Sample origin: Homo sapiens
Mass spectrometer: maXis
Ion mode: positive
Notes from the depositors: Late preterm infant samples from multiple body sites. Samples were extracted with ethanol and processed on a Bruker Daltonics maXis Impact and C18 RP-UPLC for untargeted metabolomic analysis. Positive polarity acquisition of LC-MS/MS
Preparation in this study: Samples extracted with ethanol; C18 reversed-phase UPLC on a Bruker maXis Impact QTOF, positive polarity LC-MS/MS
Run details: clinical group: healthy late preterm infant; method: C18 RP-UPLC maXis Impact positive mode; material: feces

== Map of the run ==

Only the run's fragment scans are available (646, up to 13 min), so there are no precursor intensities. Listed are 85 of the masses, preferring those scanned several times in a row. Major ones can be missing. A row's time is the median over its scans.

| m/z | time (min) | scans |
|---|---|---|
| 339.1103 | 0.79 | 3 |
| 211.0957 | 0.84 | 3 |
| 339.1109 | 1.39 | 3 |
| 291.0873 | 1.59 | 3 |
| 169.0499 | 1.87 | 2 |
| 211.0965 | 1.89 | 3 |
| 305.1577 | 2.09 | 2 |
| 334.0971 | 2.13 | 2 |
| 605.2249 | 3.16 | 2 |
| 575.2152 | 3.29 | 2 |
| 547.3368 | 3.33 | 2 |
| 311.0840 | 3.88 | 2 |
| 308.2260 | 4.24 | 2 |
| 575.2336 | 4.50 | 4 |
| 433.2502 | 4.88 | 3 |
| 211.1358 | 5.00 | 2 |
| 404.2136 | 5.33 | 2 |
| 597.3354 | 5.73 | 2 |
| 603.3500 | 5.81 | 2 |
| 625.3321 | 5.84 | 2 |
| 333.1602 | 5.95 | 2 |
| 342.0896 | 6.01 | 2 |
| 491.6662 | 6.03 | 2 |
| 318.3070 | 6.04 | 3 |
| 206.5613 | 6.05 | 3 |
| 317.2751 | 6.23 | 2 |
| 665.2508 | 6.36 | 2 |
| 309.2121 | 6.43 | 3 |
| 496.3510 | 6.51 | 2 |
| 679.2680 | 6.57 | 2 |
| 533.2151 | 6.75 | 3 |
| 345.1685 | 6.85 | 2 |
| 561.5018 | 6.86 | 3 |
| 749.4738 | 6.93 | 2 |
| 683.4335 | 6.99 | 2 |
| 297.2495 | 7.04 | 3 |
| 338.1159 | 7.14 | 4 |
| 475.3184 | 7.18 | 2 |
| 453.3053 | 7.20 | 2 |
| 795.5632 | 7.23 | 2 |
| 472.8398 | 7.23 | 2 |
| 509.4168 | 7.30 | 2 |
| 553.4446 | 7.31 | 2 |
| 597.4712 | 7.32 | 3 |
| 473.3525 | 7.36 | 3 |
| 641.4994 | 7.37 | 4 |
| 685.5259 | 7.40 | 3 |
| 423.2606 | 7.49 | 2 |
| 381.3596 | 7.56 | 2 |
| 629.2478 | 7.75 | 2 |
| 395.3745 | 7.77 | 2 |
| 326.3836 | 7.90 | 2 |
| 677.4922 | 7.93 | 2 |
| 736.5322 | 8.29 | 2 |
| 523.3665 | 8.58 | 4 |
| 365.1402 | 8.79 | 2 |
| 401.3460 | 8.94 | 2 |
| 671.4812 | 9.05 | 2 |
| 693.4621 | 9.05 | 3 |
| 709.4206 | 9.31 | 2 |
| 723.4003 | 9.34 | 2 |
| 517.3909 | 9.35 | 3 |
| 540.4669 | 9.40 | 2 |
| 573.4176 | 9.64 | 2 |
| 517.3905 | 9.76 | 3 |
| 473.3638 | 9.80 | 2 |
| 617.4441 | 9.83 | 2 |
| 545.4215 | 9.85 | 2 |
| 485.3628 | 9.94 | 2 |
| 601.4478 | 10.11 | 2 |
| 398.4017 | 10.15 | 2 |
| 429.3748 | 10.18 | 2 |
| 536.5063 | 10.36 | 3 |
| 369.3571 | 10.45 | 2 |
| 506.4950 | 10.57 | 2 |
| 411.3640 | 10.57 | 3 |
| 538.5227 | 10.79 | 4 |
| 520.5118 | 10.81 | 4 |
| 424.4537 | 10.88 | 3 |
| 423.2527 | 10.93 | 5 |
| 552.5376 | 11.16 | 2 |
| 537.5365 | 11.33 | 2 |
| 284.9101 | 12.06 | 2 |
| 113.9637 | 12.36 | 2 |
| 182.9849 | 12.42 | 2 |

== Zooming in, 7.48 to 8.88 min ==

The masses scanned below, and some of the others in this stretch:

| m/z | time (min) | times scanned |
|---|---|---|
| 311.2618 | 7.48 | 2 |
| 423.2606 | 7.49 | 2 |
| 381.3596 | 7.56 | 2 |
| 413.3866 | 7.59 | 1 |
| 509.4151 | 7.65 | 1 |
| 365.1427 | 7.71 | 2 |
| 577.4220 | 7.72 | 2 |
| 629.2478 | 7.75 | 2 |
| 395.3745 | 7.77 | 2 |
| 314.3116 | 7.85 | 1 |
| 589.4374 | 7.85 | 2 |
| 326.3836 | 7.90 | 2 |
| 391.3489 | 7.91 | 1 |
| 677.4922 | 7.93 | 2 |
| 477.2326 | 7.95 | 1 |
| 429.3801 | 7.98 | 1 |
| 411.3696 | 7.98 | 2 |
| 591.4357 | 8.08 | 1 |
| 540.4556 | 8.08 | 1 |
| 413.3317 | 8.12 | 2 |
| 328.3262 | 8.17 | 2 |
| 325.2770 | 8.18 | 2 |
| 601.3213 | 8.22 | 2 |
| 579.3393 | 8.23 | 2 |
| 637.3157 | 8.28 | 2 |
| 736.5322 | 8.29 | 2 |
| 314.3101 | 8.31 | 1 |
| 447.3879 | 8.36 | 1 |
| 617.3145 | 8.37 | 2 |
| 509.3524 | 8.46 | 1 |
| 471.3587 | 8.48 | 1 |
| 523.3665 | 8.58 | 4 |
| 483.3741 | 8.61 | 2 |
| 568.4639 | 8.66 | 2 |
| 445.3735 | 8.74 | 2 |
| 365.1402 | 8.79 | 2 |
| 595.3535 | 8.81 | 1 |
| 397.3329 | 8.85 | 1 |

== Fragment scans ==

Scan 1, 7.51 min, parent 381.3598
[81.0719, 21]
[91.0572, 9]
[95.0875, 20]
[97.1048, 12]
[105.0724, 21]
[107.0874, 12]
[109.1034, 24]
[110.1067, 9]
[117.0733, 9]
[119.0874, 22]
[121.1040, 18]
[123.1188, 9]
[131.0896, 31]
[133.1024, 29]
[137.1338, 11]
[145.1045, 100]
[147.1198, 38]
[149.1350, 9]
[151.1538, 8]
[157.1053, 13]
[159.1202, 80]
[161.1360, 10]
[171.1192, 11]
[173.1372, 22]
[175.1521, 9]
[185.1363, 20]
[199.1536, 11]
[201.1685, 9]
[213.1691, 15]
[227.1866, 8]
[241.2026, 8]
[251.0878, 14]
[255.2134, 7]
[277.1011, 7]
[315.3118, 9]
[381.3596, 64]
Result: Small ions: 137.1338 C10H17+, 123.1188 C9H15+, 109.1034 C8H13+, 107.0874 C8H11+, 95.0875 C7H11+, 81.0719 C6H9+.

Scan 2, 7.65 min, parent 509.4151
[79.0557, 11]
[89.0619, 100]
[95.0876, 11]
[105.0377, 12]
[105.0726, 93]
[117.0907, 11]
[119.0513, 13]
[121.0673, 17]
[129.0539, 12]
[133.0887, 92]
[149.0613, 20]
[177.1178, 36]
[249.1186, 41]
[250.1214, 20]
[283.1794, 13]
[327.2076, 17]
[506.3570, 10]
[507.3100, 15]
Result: Small ions: 95.0876 C7H11+, 89.0619 C4H9O2+, 79.0557 C6H7+. Commonly read as 89.0619 (polyethylene glycol unit), though other structures fit.

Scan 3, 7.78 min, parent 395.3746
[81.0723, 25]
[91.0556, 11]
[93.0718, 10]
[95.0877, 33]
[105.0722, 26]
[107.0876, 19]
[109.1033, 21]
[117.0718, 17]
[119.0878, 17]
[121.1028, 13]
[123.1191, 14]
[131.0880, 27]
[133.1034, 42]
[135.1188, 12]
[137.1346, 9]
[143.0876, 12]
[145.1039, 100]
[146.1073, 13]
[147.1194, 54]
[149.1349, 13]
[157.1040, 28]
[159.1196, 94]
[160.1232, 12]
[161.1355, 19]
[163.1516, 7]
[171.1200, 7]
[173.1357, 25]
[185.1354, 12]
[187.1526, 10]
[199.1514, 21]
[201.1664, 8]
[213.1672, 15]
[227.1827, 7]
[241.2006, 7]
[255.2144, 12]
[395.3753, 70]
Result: Small ions: 137.1346 C10H17+, 135.1188 C10H15+, 123.1191 C9H15+, 121.1028 C9H13+, 109.1033 C8H13+, 107.0876 C8H11+, 95.0877 C7H11+, 93.0718 C7H9+.

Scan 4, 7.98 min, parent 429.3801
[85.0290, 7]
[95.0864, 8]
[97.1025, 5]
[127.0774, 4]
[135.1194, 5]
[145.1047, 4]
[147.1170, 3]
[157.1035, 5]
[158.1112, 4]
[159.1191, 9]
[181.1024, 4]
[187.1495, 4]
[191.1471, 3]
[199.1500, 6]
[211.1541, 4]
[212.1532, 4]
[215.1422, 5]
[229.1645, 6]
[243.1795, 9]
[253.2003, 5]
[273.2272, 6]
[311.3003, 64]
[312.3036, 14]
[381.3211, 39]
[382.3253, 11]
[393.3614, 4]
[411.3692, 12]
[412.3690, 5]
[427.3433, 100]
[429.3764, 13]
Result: Precursor loses H2O to 411.3692. Small ions: 95.0864 C7H11+.

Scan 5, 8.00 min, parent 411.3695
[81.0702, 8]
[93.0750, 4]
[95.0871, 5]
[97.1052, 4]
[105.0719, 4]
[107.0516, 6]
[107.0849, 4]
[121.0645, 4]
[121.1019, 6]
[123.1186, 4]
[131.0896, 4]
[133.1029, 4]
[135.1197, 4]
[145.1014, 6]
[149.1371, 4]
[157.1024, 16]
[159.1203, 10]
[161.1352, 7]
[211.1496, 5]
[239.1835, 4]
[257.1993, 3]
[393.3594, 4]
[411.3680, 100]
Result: Precursor loses H2O to 393.3594. Small ions: 123.1186 C9H15+, 95.0871 C7H11+.

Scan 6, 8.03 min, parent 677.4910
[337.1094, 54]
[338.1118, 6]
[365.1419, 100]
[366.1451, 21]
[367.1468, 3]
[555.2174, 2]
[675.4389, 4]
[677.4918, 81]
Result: Best ion formula, uncertain: C38H70NaO8+. This ion alone may not settle the call.

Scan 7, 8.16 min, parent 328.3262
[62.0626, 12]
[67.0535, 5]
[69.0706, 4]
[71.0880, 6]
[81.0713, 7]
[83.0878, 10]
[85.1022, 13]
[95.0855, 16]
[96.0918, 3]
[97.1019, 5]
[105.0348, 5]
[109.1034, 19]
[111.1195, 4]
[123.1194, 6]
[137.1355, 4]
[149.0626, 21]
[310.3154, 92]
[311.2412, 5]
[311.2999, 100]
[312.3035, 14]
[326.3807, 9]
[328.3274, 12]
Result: Precursor loses NH3 to 311.2999, H2O to 310.3154. Small ions: 109.1034 C8H13+, 85.1022 C6H13+, 81.0713 C6H9+.

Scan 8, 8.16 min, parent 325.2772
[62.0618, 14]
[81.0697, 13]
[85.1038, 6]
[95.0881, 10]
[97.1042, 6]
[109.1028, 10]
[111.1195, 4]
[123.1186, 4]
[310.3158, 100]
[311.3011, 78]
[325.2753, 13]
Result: Small ions: 109.1028 C8H13+, 62.0618 C2H8NO+.

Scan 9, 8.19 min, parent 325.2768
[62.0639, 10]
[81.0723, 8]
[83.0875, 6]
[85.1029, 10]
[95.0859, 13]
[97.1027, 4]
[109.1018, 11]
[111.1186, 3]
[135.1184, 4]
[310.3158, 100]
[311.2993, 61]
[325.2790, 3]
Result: Small ions: 85.1029 C6H13+, 83.0875 C6H11+.

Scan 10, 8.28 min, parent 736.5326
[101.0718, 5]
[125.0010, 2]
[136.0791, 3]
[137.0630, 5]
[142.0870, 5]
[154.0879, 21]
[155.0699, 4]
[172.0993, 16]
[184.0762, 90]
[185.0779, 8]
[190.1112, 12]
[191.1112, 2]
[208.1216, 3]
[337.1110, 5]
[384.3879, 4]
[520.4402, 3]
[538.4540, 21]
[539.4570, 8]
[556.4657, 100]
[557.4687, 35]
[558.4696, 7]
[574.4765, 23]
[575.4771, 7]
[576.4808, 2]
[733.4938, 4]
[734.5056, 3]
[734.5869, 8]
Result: [M+H]+ of PC O-34:6, C42H74NO7P (rule-based lipid annotation).
Fragment ions: 184.0762 = C12H10NO+; 172.0993 = C8H14NO3+; 155.0699 = C8H11O3+; 154.0879 = C8H12NO2+; 142.0870 = C7H12NO2+

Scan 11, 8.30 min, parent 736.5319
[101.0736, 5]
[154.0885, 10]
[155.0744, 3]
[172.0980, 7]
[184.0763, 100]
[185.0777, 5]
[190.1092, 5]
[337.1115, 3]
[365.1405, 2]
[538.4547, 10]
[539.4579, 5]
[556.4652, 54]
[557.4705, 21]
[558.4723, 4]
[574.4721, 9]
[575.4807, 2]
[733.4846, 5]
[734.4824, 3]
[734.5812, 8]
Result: [M+H]+ of PC O-34:6, C42H74NO7P (rule-based lipid annotation).
Fragment ions: 190.1092 = C8H16NO4+; 184.0763 = C12H10NO+; 172.0980 = C8H14NO3+; 154.0885 = C8H12NO2+

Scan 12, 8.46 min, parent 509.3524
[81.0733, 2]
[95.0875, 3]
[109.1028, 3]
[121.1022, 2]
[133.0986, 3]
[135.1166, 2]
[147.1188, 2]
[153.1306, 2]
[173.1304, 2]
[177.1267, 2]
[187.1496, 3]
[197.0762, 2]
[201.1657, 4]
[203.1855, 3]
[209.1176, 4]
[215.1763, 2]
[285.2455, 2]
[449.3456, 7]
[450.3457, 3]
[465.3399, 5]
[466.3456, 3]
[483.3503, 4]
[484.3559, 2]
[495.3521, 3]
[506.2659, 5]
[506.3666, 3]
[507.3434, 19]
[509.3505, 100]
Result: Precursor loses HNCO to 466.3456. Small ions: 121.1022 C9H13+, 109.1028 C8H13+, 95.0875 C7H11+.

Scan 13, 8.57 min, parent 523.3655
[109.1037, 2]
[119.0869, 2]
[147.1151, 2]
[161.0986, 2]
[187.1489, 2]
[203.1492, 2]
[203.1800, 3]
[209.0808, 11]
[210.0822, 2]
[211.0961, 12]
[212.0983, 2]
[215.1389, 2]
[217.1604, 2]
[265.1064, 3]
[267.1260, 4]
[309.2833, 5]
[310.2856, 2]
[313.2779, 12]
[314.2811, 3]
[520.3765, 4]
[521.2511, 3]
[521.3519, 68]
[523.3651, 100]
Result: Best ion formula, uncertain: C28H52NaO7+.

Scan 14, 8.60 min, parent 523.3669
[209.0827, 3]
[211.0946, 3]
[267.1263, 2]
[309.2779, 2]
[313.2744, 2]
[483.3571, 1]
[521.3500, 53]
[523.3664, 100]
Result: Best ion formula, uncertain: C28H52NaO7+.

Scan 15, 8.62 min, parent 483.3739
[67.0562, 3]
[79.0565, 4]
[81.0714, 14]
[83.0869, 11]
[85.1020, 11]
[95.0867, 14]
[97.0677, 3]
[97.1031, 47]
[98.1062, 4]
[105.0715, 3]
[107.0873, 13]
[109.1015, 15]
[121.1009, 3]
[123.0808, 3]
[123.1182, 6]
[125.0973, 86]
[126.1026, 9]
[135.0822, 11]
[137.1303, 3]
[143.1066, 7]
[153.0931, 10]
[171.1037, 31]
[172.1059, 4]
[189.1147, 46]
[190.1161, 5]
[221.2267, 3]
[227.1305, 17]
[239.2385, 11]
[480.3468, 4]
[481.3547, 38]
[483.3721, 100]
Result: Formula candidates: C28H51O6+, score 0.14. Small ions: 123.1182 C9H15+, 107.0873 C8H11+, 97.1031 C7H13+, 95.0867 C7H11+, 85.1020 C6H13+, 83.0869 C6H11+, 81.0714 C6H9+.

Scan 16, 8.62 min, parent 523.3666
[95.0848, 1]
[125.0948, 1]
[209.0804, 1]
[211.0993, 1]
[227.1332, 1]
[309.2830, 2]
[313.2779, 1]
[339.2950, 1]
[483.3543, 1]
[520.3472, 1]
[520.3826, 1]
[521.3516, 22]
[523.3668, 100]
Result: Best ion formula, uncertain: C28H52NaO7+.

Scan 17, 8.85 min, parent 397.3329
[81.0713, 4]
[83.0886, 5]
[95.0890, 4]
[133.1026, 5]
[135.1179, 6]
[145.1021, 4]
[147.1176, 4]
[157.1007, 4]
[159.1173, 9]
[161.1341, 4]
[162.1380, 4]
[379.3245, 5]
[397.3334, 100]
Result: Best ion formula, uncertain: C24H45O4+. (p = 0.81).
Fragment ions: 397.3334 = C24H45O4+ (precursor); 379.3245 = C24H43O3+ loss of H2O; 161.1341 = C12H17+; 159.1173 = C12H15+; 157.1007 = C12H13+; 147.1176 = C11H15+; 145.1021 = C11H13+; 135.1179 = C10H15+; 133.1026 = C10H13+; 81.0713 = C6H9+

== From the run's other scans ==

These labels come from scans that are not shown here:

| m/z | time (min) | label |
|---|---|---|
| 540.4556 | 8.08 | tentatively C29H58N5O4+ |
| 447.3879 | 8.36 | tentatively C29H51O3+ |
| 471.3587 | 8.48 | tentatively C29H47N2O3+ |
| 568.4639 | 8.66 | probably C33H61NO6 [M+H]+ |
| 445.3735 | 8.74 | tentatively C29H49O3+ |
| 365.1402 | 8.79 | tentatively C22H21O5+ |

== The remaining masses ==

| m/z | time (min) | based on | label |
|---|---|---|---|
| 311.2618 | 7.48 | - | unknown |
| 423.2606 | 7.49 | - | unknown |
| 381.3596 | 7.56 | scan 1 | unknown |
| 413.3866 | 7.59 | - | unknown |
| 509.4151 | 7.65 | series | likely an ethoxylated polymer, in a series 44.026 Da apart in neutral mass |
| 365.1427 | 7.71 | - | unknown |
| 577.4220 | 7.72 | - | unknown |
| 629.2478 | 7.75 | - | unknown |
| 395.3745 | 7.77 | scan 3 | unknown |
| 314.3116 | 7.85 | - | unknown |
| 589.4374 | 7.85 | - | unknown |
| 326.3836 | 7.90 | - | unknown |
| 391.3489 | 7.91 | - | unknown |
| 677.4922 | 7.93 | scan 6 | tentatively C38H70NaO8+ |
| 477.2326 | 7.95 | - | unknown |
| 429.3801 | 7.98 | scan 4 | unknown |
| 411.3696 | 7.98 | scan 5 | unknown |
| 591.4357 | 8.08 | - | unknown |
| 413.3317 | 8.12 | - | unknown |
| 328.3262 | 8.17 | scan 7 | unknown |
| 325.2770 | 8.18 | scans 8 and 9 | unknown |
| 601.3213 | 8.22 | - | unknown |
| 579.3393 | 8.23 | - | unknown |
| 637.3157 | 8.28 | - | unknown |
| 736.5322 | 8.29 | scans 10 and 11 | PC O-34:6, C42H74NO7P [M+H]+ |
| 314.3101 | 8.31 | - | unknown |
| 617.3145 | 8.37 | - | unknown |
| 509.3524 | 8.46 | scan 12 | unknown |
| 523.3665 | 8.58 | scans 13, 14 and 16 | tentatively C28H52NaO7+ |
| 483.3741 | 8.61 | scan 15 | unknown |
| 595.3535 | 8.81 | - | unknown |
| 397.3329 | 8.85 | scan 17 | tentatively C24H45O4+ |